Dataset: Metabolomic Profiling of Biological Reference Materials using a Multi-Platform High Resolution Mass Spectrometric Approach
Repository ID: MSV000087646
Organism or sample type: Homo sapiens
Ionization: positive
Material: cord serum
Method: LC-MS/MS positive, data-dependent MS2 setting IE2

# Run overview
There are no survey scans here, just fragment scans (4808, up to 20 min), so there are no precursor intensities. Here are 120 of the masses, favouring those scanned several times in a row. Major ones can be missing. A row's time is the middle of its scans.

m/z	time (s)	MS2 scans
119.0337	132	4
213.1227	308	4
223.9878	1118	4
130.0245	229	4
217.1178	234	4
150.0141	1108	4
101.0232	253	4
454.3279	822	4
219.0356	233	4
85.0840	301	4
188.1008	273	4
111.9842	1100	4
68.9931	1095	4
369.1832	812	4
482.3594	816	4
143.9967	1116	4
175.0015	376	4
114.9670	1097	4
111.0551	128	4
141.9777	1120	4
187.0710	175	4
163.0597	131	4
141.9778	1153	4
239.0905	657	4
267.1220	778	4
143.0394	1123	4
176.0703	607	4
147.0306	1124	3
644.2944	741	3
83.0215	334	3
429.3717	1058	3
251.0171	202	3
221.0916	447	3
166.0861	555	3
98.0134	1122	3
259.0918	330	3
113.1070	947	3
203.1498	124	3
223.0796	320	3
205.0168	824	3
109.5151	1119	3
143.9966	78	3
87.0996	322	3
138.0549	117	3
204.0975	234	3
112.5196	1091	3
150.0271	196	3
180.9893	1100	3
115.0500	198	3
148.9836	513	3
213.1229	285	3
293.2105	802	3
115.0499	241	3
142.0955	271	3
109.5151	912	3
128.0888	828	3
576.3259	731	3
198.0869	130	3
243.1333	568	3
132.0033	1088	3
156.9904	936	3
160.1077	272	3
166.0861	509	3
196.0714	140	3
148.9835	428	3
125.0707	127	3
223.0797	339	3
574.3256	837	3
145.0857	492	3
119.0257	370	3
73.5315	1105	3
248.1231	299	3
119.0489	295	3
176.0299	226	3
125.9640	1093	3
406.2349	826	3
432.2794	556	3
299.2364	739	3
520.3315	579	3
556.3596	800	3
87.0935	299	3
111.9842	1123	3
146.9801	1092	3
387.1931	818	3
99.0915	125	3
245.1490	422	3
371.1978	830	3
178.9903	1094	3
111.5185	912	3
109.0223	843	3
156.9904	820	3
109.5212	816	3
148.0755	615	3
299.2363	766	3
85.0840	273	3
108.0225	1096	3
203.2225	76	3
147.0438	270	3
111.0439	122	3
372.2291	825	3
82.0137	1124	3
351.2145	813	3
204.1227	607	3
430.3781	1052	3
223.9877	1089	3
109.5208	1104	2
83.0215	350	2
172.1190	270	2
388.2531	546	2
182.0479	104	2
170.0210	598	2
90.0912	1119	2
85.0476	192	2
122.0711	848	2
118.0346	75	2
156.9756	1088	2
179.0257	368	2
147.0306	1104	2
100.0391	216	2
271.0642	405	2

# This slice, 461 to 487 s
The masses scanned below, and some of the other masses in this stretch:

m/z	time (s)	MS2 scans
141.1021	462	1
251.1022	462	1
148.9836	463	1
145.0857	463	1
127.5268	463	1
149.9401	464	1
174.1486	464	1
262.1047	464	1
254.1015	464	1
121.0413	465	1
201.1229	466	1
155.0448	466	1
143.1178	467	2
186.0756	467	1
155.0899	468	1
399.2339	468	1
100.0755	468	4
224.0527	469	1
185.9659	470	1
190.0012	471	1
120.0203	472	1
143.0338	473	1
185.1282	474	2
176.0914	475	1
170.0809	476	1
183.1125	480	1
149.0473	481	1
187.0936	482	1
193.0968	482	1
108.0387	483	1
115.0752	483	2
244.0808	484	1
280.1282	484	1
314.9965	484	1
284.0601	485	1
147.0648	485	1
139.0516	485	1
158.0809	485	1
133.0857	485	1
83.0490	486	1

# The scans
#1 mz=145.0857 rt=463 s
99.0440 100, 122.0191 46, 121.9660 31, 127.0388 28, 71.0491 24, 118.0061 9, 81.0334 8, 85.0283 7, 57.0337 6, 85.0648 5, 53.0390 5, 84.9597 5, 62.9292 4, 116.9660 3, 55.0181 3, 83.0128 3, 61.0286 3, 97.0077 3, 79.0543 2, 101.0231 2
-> Ion C7H13O3+, likely [M+H]+ of C7H12O3; structure open. (p = 0.91).
Peak formulas, by exact mass:
- 53.0390 = C4H5+ (loss of C3H8O3)
- 57.0337 = C3H5O+ (loss of C4H8O2)
- 71.0491 = C4H7O+ (loss of C3H6O2)
- 81.0334 = C5H5O+
- 85.0283 = C4H5O2+ (loss of C3H8O)
- 85.0648 = C5H9O+ (loss of C2H4O2)
- 99.0440 = C5H7O2+ (loss of C2H6O)
Ranked candidates for C7H12O3 [M+H]+:
- Ethyl levulinate, CCOC(=O)CCC(C)=O (0.37)
- 6-ethoxyoxan-2-one, CCOC1CCCC(=O)O1 (0.04)
- other (0.59)

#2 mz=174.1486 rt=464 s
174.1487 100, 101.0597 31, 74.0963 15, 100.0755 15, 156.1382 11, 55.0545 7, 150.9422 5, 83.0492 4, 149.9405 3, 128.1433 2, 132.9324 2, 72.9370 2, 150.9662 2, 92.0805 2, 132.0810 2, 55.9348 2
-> Ion C9H20NO2+, likely [M+H]+ of C9H19NO2; structure open. (p = 0.94).
Peak formulas, by exact mass:
- 55.0545 = C4H7+
- 74.0963 = C4H12N+
- 83.0492 = C5H7O+
- 100.0755 = C5H10NO+ (loss of C4H10O)
- 101.0597 = C5H9O2+ (loss of C4H11N)
- 128.1433 = C8H18N+ (loss of CH2O2)
- 156.1382 = C9H18NO+ (loss of H2O)
- 174.1487 = C9H20NO2+ (precursor)

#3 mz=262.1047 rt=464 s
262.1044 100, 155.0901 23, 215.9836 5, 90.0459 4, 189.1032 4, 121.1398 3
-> Ion formula C12H17NNaO4+; adduct and structure open. This ion alone may not settle the call.

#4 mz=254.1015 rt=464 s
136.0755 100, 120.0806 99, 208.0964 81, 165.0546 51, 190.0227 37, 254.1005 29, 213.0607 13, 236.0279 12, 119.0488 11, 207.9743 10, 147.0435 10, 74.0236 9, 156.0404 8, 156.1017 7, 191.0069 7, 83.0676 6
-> Tentatively N-Lactoyl-tyrosine (N-Lac-Tyr), CC(O)C(=O)NC(Cc1ccc(O)cc1)C(=O)O (C12H15NO5, [M+H]+). (p = 0.51).
Peak formulas, by exact mass:
- 74.0236 = C2H4NO2+
- 119.0488 = C8H7O+
- 120.0806 = C8H10N+
- 136.0755 = C8H10NO+
- 147.0435 = C9H7O2+
- 156.1017 = C8H14NO2+ (loss of C4H2O3)
- 165.0546 = C9H9O3+ (loss of C3H7NO2)
- 208.0964 = C11H14NO3+ (loss of CH2O2)
- 254.1005 = C12H16NO5+ (precursor)
Ranked candidates for C12H15NO5 [M+H]+:
- N-Lactoyl-tyrosine (N-Lac-Tyr), CC(O)C(=O)NC(Cc1ccc(O)cc1)C(=O)O (0.51)
- 3-hydroxypropionyl tyrosine, O=C(CCO)NC(Cc1ccc(O)cc1)C(=O)O (0.04)
- other (0.45)

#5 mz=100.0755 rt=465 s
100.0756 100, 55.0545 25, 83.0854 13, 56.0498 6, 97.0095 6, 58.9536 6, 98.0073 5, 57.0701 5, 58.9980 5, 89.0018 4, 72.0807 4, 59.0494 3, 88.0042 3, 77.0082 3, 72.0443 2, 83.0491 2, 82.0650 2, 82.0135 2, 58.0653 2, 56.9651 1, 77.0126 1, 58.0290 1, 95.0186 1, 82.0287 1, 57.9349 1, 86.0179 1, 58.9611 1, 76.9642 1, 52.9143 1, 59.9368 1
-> Ion formula C5H10NO+; adduct and structure open.

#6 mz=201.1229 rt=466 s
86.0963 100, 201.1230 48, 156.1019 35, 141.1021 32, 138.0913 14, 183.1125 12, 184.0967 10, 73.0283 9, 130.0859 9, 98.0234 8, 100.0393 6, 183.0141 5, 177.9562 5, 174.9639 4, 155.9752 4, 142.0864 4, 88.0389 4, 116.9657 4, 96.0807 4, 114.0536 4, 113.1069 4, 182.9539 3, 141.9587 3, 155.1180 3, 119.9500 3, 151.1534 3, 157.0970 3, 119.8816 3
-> Tentative composition C9H17N2O3+. (p = 0.89).
Peak formulas, by exact mass:
- 73.0283 = C3H5O2+
- 86.0963 = C5H12N+
- 88.0389 = C3H6NO2+
- 98.0234 = C4H4NO2+
- 100.0393 = C4H6NO2+
- 130.0859 = C6H12NO2+ (loss of C3H5NO)
- 138.0913 = C8H12NO+ (loss of CH5NO2)
- 141.1021 = C7H13N2O+ (loss of C2H4O2)
- 142.0864 = C7H12NO2+ (loss of C2H5NO)
- 156.1019 = C8H14NO2+ (loss of CH3NO)
- 183.1125 = C9H15N2O2+ (loss of H2O)
- 184.0967 = C9H14NO3+ (loss of NH3)
- 201.1230 = C9H17N2O3+ (precursor)

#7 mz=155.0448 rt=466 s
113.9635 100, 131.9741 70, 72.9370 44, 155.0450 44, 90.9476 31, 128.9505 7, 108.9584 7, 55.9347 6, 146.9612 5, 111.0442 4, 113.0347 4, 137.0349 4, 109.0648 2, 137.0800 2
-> Tentative composition C6H7N2O3+. This ion alone may not settle the call. Some main peaks are unassigned, so the spectrum may be mixed.

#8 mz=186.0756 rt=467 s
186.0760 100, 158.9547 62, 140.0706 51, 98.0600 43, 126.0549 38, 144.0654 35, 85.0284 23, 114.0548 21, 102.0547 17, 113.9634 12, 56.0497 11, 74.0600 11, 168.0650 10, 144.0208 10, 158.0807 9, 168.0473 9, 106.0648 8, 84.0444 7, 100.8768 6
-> Ion formula C8H12NO4+; adduct and structure open. (p = 0.99). Likely class: Carboxylic acids and derivatives.
Peak formulas, by exact mass:
- 56.0497 = C3H6N+
- 74.0600 = C3H8NO+
- 84.0444 = C4H6NO+
- 85.0284 = C4H5O2+
- 98.0600 = C5H8NO+ (loss of C3H4O3)
- 102.0547 = C4H8NO2+ (loss of C4H4O2)
- 106.0648 = C7H8N+ (loss of CH4O4)
- 114.0548 = C5H8NO2+ (loss of C3H4O2)
- 126.0549 = C6H8NO2+ (loss of C2H4O2)
- 140.0706 = C7H10NO2+ (loss of CH2O2)
- 144.0654 = C6H10NO3+ (loss of C2H2O)
- 158.0807 = C7H12NO3+ (loss of CO)
- 168.0650 = C8H10NO3+ (loss of H2O)
- 186.0760 = C8H12NO4+ (precursor)
Ranked candidates for C8H13NO5 [M+H-H2O]+:
- 3-hydroxy-2-(3-oxobutanoylamino)butanoic acid, CC(=O)CC(=O)NC(C(=O)O)C(C)O (0.16)
- 2-(diacetylamino)-3-hydroxybutanoic acid, CC(=O)N(C(C)=O)C(C(=O)O)C(C)O (0.08)
- 4-hydroxy-2-(3-oxobutanoylamino)butanoic acid, CC(=O)CC(=O)NC(CCO)C(=O)O (in silico) (0.04)
- other (0.72)

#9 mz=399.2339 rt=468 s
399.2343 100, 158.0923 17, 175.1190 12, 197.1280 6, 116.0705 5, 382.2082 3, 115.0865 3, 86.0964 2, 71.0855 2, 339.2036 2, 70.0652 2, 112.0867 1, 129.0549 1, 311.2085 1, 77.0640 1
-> Ion C17H31N6O5+, likely [M+H]+ of C17H30N6O5; structure open. (p = 0.98).
Peak formulas, by exact mass:
- 70.0652 = C4H8N+
- 71.0855 = C5H11+
- 86.0964 = C5H12N+
- 112.0867 = C5H10N3+
- 115.0865 = C5H11N2O+
- 116.0705 = C5H10NO2+
- 129.0549 = C6H9O3+
- 158.0923 = C6H12N3O2+
- 175.1190 = C6H15N4O2+
- 197.1280 = C10H17N2O2+
- 311.2085 = C15H27N4O3+ (loss of C2H4N2O2)
- 339.2036 = C16H27N4O4+ (loss of CH4N2O)
- 382.2082 = C17H28N5O5+ (loss of NH3)
- 399.2343 = C17H31N6O5+ (precursor)
Ranked candidates for C17H30N6O5 [M+H]+:
- CC(C)CC(NC(=O)C1CCC(=O)N1)C(=O)NC(CCCN=C(N)N)C(=O)O (0.45)
- Pyroglutamylisoleucylarginine, CCC(C)C(NC(=O)C1CCC(=O)N1)C(=O)NC(CCCN=C(N)N)C(=O)O (0.12)
- other (0.43)

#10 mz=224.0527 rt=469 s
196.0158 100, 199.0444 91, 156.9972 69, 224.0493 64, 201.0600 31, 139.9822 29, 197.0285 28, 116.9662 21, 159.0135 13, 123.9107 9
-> Ion C8H11NNaO5+, likely [M+Na]+ of C8H11NO5; structure open. This ion alone may not settle the call. (p = 0.80)

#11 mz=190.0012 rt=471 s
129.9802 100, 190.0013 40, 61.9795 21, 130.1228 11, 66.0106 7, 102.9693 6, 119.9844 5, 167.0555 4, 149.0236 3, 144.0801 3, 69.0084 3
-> Ion C5H5ClN3O3+, likely [M+H]+ of C5H4ClN3O3; structure open. (p = 0.96).
Peak formulas, by exact mass:
- 61.9795 = CHClN+
- 102.9693 = C2ClN2O+ (loss of C3H5NO2)
- 119.9844 = C3H3ClNO2+ (loss of C2H2N2O)
- 129.9802 = C3HClN3O+ (loss of C2H4O2)
- 190.0013 = C5H5ClN3O3+ (precursor)

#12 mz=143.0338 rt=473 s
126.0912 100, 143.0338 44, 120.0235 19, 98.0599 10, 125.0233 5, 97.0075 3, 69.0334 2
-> Tentative composition C6H7O4+. This ion alone may not settle the call. Some main peaks are unassigned, so the spectrum may be mixed.

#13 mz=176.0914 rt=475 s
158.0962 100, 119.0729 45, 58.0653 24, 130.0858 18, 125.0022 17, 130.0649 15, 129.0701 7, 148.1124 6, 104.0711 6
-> Ion C7H14NO4+, likely [M+H]+ of C7H13NO4; structure open.

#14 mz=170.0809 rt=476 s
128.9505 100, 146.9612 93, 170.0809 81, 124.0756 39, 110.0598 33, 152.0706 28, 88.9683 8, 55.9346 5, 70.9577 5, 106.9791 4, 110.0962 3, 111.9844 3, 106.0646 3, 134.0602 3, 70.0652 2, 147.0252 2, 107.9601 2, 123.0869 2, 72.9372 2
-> Ion formula C8H12NO3+; adduct and structure open.

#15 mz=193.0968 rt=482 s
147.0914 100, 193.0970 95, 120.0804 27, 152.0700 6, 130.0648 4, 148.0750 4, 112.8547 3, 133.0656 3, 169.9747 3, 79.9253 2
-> Ion C10H13N2O2+, likely [M+H]+ of C10H12N2O2; structure open. (p = 0.91).
Peak formulas, by exact mass:
- 120.0804 = C8H10N+ (loss of C2H3NO2)
- 147.0914 = C9H11N2+ (loss of CH2O2)
- 152.0700 = C8H10NO2+ (loss of C2H3N)
- 193.0970 = C10H13N2O2+ (precursor)
Ranked candidates for C10H12N2O2 [M+H]+:
- 2-(aminomethylideneamino)-3-phenylpropanoic acid, NC=NC(Cc1ccccc1)C(=O)O (0.41)
- other (0.59)

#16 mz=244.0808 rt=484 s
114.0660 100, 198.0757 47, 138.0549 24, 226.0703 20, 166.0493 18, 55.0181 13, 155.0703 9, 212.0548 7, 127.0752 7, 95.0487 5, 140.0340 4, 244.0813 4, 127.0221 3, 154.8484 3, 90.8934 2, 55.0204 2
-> Ion C10H14NO6+, likely [M+H]+ of C10H13NO6; structure open. (p = 0.71).
Peak formulas, by exact mass:
- 55.0181 = C3H3O+
- 95.0487 = C6H7O+
- 127.0752 = C7H11O2+
- 138.0549 = C7H8NO2+
- 140.0340 = C6H6NO3+
- 155.0703 = C8H11O3+ (loss of C2H3NO3)
- 166.0493 = C8H8NO3+ (loss of C2H6O3)
- 198.0757 = C9H12NO4+ (loss of CH2O2)
- 212.0548 = C9H10NO5+ (loss of CH4O)
- 226.0703 = C10H12NO5+ (loss of H2O)
- 244.0813 = C10H14NO6+ (precursor)

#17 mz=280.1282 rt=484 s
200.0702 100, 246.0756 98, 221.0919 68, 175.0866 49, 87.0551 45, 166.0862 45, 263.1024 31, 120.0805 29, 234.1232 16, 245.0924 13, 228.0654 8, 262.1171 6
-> asparaginyl-phenylalanine, C13H17N3O4, [M+H]+, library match (level 2). SMILES NC(=O)CC(N)C(=O)NC(Cc1ccccc1)C(=O)O.
Peak formulas, by exact mass:
- 87.0551 = C3H7N2O+
- 120.0805 = C8H10N+ phenylalanine immonium
- 166.0862 = C9H12NO2+
- 175.0866 = C10H11N2O+
- 200.0702 = C12H10NO2+
- 221.0919 = C11H13N2O3+ (loss of C2H5NO)
- 234.1232 = C12H16N3O2+ (loss of CH2O2)
- 245.0924 = C13H13N2O3+ (loss of H2O + NH3)
- 263.1024 = C13H15N2O4+ (loss of NH3)

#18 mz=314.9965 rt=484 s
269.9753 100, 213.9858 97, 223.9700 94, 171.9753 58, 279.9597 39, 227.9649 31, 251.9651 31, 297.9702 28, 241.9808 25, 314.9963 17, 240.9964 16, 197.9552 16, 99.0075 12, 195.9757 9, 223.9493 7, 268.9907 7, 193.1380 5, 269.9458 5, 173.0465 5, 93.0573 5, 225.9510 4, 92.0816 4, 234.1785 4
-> Ion C11H12BrN2O4+, likely [M+H]+ of C11H11BrN2O4; structure open. (p = 0.98).
Peak formulas, by exact mass:
- 99.0075 = C4H3O3+
- 171.9753 = C6H7BrN+
- 195.9757 = C8H7BrN+
- 197.9552 = C7H5BrNO+
- 213.9858 = C8H9BrNO+
- 223.9700 = C9H7BrNO+ (loss of C2H5NO3)
- 227.9649 = C8H7BrNO2+ (loss of C3H5NO2)
- 240.9964 = C9H10BrN2O+ (loss of C2H2O3)
- 241.9808 = C9H9BrNO2+ (loss of C2H3NO2)
- 251.9651 = C10H7BrNO2+ (loss of CH5NO2)
- 268.9907 = C10H10BrN2O2+ (loss of CH2O2)
- 269.9753 = C10H9BrNO3+ (loss of CH3NO)
- 279.9597 = C11H7BrNO3+ (loss of H2O + NH3)
- 297.9702 = C11H9BrNO4+ (loss of NH3)
- 314.9963 = C11H12BrN2O4+ (precursor)
Ranked candidates for C11H11BrN2O4 [M+H]+:
- NC(CC(=O)c1ccc(Br)cc1NC=O)C(=O)O (in silico) (0.12)
- NC(CC(=O)c1cc(Br)ccc1NC=O)C(=O)O (in silico) (0.03)
- other (0.85)

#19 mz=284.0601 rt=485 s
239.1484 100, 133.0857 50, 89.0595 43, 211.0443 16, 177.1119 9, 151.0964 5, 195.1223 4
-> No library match. No formula scored well. Fragments with one fitting formula: 89.0595 C4H9O2+. Commonly read as 89.0595 (polyethylene glycol unit), though other structures fit.

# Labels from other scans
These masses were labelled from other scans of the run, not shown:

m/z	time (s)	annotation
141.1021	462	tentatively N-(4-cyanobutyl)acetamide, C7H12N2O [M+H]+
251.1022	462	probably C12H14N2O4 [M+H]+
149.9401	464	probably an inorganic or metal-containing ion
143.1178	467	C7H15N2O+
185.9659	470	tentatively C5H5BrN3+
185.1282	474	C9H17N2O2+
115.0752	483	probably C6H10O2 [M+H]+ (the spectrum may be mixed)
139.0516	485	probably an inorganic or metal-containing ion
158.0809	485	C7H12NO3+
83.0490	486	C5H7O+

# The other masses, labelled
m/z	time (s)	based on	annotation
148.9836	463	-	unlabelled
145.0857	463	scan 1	probably C7H12O3 [M+H]+
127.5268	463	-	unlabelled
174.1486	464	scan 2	probably C9H19NO2 [M+H]+
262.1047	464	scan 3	probably C12H17NNaO4+
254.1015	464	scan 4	tentatively N-Lactoyl-tyrosine (N-Lac-Tyr), C12H15NO5 [M+H]+
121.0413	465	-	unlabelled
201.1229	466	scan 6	tentatively C9H17N2O3+
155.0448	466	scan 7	tentatively C6H7N2O3+ (the spectrum may be mixed)
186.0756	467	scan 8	C8H12NO4+
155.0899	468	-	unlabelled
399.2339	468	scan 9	probably C17H30N6O5 [M+H]+
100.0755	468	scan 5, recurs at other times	probably C5H10NO+ (perhaps background, or a peak's tail)
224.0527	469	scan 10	probably C8H11NO5 [M+Na]+
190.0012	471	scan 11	probably C5H4ClN3O3 [M+H]+
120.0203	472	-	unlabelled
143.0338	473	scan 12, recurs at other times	tentatively C6H7O4+ (the spectrum may be mixed) (perhaps background, or a peak's tail)
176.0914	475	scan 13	probably C7H13NO4 [M+H]+
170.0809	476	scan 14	probably C8H12NO3+
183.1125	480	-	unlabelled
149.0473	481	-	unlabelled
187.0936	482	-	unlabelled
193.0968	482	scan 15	probably C10H12N2O2 [M+H]+
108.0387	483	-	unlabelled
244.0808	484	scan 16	probably C10H13NO6 [M+H]+
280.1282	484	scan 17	putatively asparaginyl-phenylalanine, C13H17N3O4 [M+H]+
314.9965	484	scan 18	probably C11H11BrN2O4 [M+H]+
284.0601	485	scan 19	unlabelled
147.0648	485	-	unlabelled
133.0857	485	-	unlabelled